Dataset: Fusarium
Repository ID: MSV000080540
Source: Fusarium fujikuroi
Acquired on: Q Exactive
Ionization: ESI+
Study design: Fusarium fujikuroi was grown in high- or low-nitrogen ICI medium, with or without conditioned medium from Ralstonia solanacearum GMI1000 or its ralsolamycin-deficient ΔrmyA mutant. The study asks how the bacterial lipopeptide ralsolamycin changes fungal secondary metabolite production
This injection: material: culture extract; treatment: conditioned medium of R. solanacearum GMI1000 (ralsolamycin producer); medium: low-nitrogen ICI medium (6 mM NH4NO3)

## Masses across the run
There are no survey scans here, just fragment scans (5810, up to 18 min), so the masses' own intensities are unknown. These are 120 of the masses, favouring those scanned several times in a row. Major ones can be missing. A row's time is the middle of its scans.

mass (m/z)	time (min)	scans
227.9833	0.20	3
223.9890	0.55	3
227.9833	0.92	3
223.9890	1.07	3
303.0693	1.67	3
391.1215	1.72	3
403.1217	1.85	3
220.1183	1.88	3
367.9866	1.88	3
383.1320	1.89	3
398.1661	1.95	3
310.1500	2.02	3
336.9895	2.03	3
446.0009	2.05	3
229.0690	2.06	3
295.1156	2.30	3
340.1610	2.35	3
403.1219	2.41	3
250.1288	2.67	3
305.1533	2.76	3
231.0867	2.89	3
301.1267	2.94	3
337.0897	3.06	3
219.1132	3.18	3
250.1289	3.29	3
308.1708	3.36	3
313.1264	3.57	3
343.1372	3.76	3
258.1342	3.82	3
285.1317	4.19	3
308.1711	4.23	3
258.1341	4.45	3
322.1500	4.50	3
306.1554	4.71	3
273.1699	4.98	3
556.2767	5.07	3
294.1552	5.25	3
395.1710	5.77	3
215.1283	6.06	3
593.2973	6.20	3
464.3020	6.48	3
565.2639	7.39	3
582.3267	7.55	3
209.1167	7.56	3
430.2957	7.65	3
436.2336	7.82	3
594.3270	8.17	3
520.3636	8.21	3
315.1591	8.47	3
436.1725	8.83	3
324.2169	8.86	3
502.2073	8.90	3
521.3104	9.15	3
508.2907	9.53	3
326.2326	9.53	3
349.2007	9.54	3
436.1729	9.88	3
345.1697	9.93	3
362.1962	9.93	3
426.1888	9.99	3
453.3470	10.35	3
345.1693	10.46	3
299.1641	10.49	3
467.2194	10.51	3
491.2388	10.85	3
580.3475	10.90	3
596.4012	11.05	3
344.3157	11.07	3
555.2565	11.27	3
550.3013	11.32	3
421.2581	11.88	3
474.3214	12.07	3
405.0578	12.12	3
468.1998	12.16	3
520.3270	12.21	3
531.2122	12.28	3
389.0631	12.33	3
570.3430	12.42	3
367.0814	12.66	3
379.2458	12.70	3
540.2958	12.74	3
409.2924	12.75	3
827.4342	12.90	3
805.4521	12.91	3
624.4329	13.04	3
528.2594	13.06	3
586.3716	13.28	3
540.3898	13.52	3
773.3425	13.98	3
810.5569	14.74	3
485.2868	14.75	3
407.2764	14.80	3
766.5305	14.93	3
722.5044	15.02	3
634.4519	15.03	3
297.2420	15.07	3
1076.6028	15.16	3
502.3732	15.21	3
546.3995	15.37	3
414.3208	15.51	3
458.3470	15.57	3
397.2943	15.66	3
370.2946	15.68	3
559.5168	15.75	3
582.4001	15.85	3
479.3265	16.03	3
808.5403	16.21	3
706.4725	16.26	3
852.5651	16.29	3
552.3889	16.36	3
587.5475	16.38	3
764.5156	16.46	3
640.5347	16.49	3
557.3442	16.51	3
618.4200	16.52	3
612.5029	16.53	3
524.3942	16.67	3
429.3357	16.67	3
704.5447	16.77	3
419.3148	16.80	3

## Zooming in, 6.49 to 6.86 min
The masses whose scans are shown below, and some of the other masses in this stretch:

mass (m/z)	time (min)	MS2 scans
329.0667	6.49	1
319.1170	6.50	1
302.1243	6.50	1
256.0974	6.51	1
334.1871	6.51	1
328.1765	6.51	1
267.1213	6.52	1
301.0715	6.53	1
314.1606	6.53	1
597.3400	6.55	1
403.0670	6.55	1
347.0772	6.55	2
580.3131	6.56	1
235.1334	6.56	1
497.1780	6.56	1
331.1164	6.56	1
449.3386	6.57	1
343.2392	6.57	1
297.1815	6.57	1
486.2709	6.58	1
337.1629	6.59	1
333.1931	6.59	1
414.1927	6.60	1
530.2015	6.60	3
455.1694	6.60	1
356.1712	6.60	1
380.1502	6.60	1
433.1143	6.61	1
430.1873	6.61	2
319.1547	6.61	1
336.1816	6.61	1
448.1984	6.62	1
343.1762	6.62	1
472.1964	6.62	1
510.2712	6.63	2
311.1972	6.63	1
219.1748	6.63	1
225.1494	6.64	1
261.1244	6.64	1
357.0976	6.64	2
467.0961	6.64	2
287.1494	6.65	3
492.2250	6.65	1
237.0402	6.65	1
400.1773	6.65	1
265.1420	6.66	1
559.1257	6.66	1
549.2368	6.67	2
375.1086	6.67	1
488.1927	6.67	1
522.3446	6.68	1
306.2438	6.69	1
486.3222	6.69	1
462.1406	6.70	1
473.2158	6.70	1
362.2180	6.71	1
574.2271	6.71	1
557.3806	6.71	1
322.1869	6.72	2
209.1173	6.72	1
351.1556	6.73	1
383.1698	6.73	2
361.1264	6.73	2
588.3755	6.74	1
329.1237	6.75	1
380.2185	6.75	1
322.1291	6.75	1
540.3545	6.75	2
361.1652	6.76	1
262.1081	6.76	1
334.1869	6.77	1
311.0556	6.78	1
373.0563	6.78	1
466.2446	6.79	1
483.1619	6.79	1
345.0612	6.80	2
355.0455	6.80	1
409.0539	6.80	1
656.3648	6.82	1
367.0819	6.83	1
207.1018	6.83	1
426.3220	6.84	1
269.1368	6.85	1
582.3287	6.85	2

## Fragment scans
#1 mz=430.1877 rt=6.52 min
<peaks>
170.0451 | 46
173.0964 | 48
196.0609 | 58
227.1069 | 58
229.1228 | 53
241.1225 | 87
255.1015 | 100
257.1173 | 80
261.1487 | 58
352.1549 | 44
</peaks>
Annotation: Likely calcium adduct ion: CaC16H37NO7Cl+.

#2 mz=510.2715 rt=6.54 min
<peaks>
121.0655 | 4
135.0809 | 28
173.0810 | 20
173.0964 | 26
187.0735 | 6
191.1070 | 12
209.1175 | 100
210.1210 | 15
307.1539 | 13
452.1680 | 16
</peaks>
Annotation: Likely formula C26H36O9 ([M+NH4]+, ion C26H40NO9+). Likely class: Benzene and substituted derivatives.
Peaks: 173.0810 = C8H13O4+; 173.0964 = C12H13O+; 191.1070 = C12H15O2+; 209.1175 = C12H17O3+; 307.1539 = C17H23O5+

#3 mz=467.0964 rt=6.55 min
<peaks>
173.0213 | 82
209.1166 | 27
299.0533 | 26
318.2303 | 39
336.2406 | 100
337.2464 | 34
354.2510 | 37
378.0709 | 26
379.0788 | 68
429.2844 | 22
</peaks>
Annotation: Formula: undetermined. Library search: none.

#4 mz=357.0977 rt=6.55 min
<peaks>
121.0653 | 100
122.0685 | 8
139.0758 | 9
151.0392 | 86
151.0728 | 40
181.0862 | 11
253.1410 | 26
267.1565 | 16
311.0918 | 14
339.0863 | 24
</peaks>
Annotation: Tentative formulas, best first: C17H19ClN2NaO3+, score 0.12. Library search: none.

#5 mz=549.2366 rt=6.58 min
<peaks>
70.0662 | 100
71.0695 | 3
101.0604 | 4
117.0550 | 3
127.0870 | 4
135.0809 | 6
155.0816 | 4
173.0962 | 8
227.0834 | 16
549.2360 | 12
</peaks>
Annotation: Small ions: 70.0662 C4H8N+. Possible markers: 70.0662 (proline immonium). Formula: undetermined. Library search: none.

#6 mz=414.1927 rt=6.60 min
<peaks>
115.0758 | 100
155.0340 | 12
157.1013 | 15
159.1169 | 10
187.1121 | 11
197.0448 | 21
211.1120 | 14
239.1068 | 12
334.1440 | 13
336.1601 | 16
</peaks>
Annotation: Likely calcium adduct ion: CaC17H32N3O6+.

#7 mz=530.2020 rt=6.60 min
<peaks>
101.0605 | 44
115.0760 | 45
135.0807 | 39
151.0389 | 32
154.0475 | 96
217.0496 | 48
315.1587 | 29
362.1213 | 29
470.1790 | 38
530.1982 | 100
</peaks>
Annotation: Small ions: 115.0760 C6H11O2+, 101.0605 C5H9O2+. Formula: undetermined. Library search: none.

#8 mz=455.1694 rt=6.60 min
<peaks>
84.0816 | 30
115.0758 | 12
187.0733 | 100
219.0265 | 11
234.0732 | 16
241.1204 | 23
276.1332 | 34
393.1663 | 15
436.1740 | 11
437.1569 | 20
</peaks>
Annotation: Small ions: 115.0758 C6H11O2+, 84.0816 C5H10N+. Possible markers: 84.0816 (lysine or pipecolate immonium). Formula: undetermined. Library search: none.

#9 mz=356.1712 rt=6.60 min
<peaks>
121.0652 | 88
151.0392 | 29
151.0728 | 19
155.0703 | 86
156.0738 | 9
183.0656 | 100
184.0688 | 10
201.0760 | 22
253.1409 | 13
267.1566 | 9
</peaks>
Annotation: Formula: undetermined. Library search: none.

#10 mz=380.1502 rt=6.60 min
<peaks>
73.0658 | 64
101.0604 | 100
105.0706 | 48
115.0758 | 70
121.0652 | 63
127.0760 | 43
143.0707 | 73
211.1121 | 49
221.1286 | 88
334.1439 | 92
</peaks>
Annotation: Likely calcium adduct ion: CaC16H26N3O5+.

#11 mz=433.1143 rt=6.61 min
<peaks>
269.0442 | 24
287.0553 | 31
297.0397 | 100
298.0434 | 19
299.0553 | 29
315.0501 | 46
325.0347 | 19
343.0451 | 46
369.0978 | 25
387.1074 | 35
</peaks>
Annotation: Formula: undetermined. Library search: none.

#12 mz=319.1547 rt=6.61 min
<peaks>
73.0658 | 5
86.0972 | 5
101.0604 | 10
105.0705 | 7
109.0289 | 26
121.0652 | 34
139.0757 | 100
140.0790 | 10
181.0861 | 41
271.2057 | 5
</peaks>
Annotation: Small ions: 109.0289 C6H5O2+, 105.0705 C8H9+, 101.0604 C5H9O2+, 73.0658 C4H9O+. Formula: undetermined. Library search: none.

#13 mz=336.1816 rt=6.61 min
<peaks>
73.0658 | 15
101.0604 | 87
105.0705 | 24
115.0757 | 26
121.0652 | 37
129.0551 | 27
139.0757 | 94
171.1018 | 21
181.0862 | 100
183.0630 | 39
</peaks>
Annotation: Small ions: 129.0551 C6H9O3+, 115.0757 C6H11O2+, 105.0705 C8H9+, 101.0604 C5H9O2+, 73.0658 C4H9O+. Tentative formulas, best first: C18H26NO5+, score 0.23. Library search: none.

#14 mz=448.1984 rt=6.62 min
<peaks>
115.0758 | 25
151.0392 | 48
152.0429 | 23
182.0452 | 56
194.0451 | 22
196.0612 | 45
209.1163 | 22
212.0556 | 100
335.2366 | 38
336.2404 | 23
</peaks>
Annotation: Tentative composition C23H30NO8+.
Peaks: 115.0758 = C6H11O2+; 151.0392 = C8H7O3+; 182.0452 = C8H8NO4+; 194.0451 = C9H8NO4+; 196.0612 = C9H10NO4+; 212.0556 = C9H10NO5+

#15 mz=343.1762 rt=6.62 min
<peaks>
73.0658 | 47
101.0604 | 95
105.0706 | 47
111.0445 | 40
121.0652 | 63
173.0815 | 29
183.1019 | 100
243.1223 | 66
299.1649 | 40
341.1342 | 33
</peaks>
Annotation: Small ions: 111.0445 C6H7O2+, 105.0706 C8H9+, 101.0604 C5H9O2+, 73.0658 C4H9O+. Tentative formulas, best first: C17H27O7+, score 0.17. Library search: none.

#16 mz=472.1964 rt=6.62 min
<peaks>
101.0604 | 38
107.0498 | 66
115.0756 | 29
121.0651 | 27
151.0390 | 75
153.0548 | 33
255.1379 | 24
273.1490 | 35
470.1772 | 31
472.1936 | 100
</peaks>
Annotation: Small ions: 107.0498 C7H7O+, 101.0604 C5H9O2+. Tentative formulas, best first: C18H35NO11P+, score 0.48; C23H31NNaO8+, score 0.09. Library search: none.

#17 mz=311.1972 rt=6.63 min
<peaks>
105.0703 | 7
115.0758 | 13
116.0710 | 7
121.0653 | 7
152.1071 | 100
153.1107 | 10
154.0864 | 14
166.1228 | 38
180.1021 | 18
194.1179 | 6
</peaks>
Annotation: Small ions: 116.0710 C5H10NO2+, 115.0758 C6H11O2+, 105.0703 C8H9+. Tentative formulas, best first: C16H27N2O4+, score 0.25. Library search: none. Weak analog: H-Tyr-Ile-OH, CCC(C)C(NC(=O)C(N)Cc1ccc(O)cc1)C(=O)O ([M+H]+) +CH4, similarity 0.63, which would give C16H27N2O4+.

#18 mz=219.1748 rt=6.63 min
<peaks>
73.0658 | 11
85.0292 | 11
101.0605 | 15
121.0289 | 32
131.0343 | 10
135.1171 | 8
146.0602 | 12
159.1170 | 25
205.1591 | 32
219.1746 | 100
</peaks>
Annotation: Small ions: 159.1170 C12H15+, 135.1171 C10H15+, 73.0658 C4H9O+. Formula: undetermined. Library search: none.

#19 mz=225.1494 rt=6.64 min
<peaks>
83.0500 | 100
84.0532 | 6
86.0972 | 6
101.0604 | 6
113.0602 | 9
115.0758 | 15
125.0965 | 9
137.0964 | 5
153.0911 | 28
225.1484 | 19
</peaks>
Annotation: Tentative composition C13H21O3+.
Peaks: 83.0500 = C5H7O+; 101.0604 = C5H9O2+; 113.0602 = C6H9O2+; 115.0758 = C6H11O2+; 125.0965 = C8H13O+; 137.0964 = C9H13O+; 153.0911 = C9H13O2+

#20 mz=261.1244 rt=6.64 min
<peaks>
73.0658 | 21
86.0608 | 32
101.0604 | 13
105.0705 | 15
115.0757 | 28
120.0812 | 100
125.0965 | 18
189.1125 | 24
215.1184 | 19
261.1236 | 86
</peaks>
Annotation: Likely formula C14H16N2O3 ([M+H]+, ion C14H17N2O3+). Likely class: Carboxylic acids and derivatives. This scan alone may not settle the call.
Peaks: 73.0658 = C4H9O+; 86.0608 = C4H8NO+; 101.0604 = C5H9O2+; 105.0705 = C8H9+; 115.0757 = C6H11O2+; 120.0812 = C8H10N+; 125.0965 = C8H13O+; 215.1184 = C13H15N2O+; 261.1236 = C14H17N2O3+ precursor
Chance of each structure for C14H16N2O3 [M+H]+: cyclo(Phe-4-Hyp), O=C1C(Cc2ccccc2)N=C(O)C2CC(O)CN12: 0.28; cyclo(-L-Phe-D-6-Hyp), O=C1C(Cc2ccccc2)N=C(O)C2(O)CCCN12: 0.17; O=C1NC(Cc2ccccc2)C(=O)N2CCC(O)C12: 0.05; 3S-hydroxylcyclo(S-Pro-S-Phe), O=C1NC(Cc2ccccc2)C(=O)N2C(O)CCC12: 0.04; none of these: 0.46

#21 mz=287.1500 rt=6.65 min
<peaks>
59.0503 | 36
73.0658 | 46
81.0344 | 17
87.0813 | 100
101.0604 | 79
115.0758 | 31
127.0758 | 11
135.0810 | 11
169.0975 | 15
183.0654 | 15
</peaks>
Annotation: Small ions: 127.0758 C7H11O2+, 115.0758 C6H11O2+, 101.0604 C5H9O2+, 87.0813 C5H11O+, 81.0344 C5H5O+, 73.0658 C4H9O+. Tentative formulas, best first: C15H19N4O2+, score 0.17; C14H23O6+, score 0.12. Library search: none.

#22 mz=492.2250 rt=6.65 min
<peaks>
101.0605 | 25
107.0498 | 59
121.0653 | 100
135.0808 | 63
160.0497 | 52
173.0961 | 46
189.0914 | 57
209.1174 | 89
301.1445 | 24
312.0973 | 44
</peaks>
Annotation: Small ions: 107.0498 C7H7O+, 101.0605 C5H9O2+. Formula: undetermined. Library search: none.

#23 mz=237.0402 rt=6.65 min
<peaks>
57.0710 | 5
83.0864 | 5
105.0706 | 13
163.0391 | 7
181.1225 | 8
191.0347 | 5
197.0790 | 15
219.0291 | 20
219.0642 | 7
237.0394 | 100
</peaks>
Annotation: Losses from the precursor: CH2O2 to 191.0347. Formula: undetermined. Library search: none.

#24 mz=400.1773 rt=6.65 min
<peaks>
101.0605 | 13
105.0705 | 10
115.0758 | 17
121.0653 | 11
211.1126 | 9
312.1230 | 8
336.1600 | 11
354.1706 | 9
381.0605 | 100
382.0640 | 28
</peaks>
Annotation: Tentative composition C22H26NO6+. This scan alone may not settle the call. Some main peaks are unassigned, so the spectrum may be mixed.

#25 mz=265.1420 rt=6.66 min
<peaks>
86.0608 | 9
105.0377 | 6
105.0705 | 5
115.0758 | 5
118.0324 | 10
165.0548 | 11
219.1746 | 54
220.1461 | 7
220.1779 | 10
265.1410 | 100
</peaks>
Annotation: Small ions: 115.0758 C6H11O2+, 86.0608 C4H8NO+. Formula: undetermined. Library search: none.

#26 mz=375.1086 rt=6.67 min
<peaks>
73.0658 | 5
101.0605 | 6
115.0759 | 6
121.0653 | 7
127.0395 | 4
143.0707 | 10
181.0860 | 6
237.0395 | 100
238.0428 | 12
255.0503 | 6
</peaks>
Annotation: Tentative formulas, best first: C19H19O8+, score 0.85. Top candidate: [M+H]+ of C19H18O8. Assuming C19H19O8+: assigned product ions: 255.0503 C11H11O7+, 237.0395 C11H9O6+, 181.0860 C10H13O3+, 143.0707 C7H11O3+, 115.0759 C6H11O2+, 101.0605 C5H9O2+, 73.0658 C4H9O+. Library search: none.

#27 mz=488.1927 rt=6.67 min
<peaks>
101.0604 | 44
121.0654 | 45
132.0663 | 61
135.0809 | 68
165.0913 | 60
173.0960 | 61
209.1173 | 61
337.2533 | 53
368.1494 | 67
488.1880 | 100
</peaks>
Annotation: Small ions: 132.0663 C5H10NO3+, 101.0604 C5H9O2+. Tentative formulas, best first: C26H34NO4S2+, score 0.42; C25H30NO9+, score 0.25. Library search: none.

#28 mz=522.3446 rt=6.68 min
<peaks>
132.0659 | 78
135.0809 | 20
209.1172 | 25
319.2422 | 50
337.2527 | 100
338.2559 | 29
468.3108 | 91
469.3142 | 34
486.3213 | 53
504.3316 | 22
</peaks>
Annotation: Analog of Pro-CA (CC(CCC(=O)N1CCCC1C(=O)O)C1CCC2C3C(O)CC4CC(O)CCC4(C)C3CC(O)C12C); mass difference +15.9949, +O. 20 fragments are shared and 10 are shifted. Formula C29H47NO7, [M+H]+. The link is tentative.
Peaks: 132.0659 = C5H10NO3+; 468.3108 = C29H42NO4+; 486.3213 = C29H44NO5+

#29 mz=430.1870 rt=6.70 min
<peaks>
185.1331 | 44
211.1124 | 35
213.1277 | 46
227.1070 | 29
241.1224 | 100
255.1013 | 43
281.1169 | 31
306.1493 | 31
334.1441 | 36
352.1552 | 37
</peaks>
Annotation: Likely calcium adduct ion: CaC17H32N3O7+.

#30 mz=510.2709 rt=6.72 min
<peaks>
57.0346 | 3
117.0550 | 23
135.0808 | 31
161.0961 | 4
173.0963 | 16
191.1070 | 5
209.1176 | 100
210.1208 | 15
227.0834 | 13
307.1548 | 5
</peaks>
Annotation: Likely formula C26H36O9 ([M+NH4]+, ion C26H40NO9+). Likely class: Benzene and substituted derivatives.
Peaks: 117.0550 = C5H9O3+; 173.0963 = C12H13O+; 191.1070 = C12H15O2+; 209.1176 = C12H17O3+; 307.1548 = C17H23O5+

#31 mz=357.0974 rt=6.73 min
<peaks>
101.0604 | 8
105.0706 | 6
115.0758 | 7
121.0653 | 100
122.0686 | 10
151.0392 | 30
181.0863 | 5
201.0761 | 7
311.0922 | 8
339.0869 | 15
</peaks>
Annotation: Losses from the precursor: H2O to 339.0869. Small ions: 115.0758 C6H11O2+, 105.0706 C8H9+, 101.0604 C5H9O2+. Formula: undetermined. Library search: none.

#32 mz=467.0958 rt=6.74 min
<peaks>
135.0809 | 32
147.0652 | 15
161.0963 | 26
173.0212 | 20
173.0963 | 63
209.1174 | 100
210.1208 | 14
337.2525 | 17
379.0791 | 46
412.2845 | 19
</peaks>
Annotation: Formula: undetermined. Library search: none.

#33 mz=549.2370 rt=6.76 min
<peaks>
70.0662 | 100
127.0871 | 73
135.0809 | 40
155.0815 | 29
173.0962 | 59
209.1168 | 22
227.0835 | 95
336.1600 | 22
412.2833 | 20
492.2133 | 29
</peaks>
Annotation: Small ions: 127.0871 C6H11N2O+, 70.0662 C4H8N+. Possible markers: 70.0662 (proline immonium). Formula: undetermined. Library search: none.

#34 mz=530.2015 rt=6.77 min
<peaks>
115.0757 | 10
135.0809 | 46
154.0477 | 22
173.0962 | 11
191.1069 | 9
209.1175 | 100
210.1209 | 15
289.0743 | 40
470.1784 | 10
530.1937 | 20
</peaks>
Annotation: Small ions: 115.0757 C6H11O2+. Formula: undetermined. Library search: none.

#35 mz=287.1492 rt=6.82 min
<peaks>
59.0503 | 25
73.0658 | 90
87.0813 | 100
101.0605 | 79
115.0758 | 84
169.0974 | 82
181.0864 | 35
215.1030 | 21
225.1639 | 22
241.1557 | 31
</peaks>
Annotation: Tentative composition C14H23O6+. The call may need more than this one scan.
Peaks: 59.0503 = C3H7O+; 73.0658 = C4H9O+; 87.0813 = C5H11O+; 101.0605 = C5H9O2+; 115.0758 = C6H11O2+; 181.0864 = C10H13O3+
Chance of each structure for C14H22O6 [M+H]+: C=C(C)C(=O)OCCOCCOCCOC(=O)C(=C)C: 0.35; none of these: 0.65

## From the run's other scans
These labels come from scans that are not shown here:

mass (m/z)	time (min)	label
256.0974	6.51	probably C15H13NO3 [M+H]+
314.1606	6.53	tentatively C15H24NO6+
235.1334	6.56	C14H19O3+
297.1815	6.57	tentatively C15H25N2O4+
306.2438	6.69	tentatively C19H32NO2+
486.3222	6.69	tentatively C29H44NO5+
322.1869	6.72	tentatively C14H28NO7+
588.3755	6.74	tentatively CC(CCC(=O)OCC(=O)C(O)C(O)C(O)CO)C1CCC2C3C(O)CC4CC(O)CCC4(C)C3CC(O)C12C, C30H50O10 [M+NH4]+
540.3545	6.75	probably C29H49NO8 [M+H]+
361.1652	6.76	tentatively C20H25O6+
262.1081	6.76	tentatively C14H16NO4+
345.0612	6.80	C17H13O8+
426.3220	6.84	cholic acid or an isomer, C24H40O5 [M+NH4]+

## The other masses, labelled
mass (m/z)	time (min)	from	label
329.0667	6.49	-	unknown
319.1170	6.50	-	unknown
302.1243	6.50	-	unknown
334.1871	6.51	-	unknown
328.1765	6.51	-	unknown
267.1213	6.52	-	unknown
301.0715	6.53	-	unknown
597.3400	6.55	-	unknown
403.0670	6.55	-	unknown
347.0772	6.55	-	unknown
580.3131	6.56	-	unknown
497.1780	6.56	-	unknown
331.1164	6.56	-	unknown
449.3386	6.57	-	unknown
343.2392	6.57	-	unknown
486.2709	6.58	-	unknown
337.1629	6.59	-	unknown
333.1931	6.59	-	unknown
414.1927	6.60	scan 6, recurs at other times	probably a calcium adduct ion (perhaps background, or a peak's tail)
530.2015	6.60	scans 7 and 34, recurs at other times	unknown (perhaps background, or a peak's tail)
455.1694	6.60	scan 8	unknown
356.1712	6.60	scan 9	unknown
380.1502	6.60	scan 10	probably a calcium adduct ion
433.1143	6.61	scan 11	unknown
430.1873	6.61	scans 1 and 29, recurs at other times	probably a calcium adduct ion (perhaps background, or a peak's tail)
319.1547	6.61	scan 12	unknown
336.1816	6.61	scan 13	unknown
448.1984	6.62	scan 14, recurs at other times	tentatively C23H30NO8+ (perhaps background, or a peak's tail)
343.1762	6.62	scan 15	unknown
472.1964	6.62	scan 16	unknown
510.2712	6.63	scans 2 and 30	probably C26H36O9 [M+NH4]+
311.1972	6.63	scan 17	unknown
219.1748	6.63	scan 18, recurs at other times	unknown (perhaps background, or a peak's tail)
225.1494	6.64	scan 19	tentatively C13H21O3+
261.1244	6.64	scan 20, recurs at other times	probably C14H16N2O3 [M+H]+ (perhaps background, or a peak's tail)
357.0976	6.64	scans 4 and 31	unknown
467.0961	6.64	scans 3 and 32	unknown
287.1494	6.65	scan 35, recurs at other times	tentatively C14H23O6+ (perhaps background, or a peak's tail)
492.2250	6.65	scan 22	unknown
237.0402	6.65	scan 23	unknown
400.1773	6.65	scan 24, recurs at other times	tentatively C22H26NO6+ (the spectrum may be mixed) (perhaps background, or a peak's tail)
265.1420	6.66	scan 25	unknown
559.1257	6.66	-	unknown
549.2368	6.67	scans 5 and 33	unknown
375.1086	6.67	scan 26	unknown
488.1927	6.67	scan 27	unknown
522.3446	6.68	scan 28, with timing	probably [M+H-H2O]+ of the molecule that gives 540.3545 (C29H49NO8)
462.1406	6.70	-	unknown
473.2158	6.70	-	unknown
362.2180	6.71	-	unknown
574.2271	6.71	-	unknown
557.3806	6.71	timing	probably [M+NH4]+ of the molecule that gives 540.3545 (C29H49NO8)
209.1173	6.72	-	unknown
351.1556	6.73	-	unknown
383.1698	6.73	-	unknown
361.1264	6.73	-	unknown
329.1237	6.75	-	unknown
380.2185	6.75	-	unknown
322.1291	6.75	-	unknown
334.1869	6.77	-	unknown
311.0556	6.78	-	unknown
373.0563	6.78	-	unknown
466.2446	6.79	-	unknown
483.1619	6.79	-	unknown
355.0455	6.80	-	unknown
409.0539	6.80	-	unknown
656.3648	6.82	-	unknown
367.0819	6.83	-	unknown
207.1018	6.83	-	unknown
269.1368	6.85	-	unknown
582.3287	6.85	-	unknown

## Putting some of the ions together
- At 6.75 min, 3 masses probably come from one molecule, C29H49NO8: 540.3545 [M+H]+, 557.3806 [M+NH4]+ and 522.3446 [M+H-H2O]+.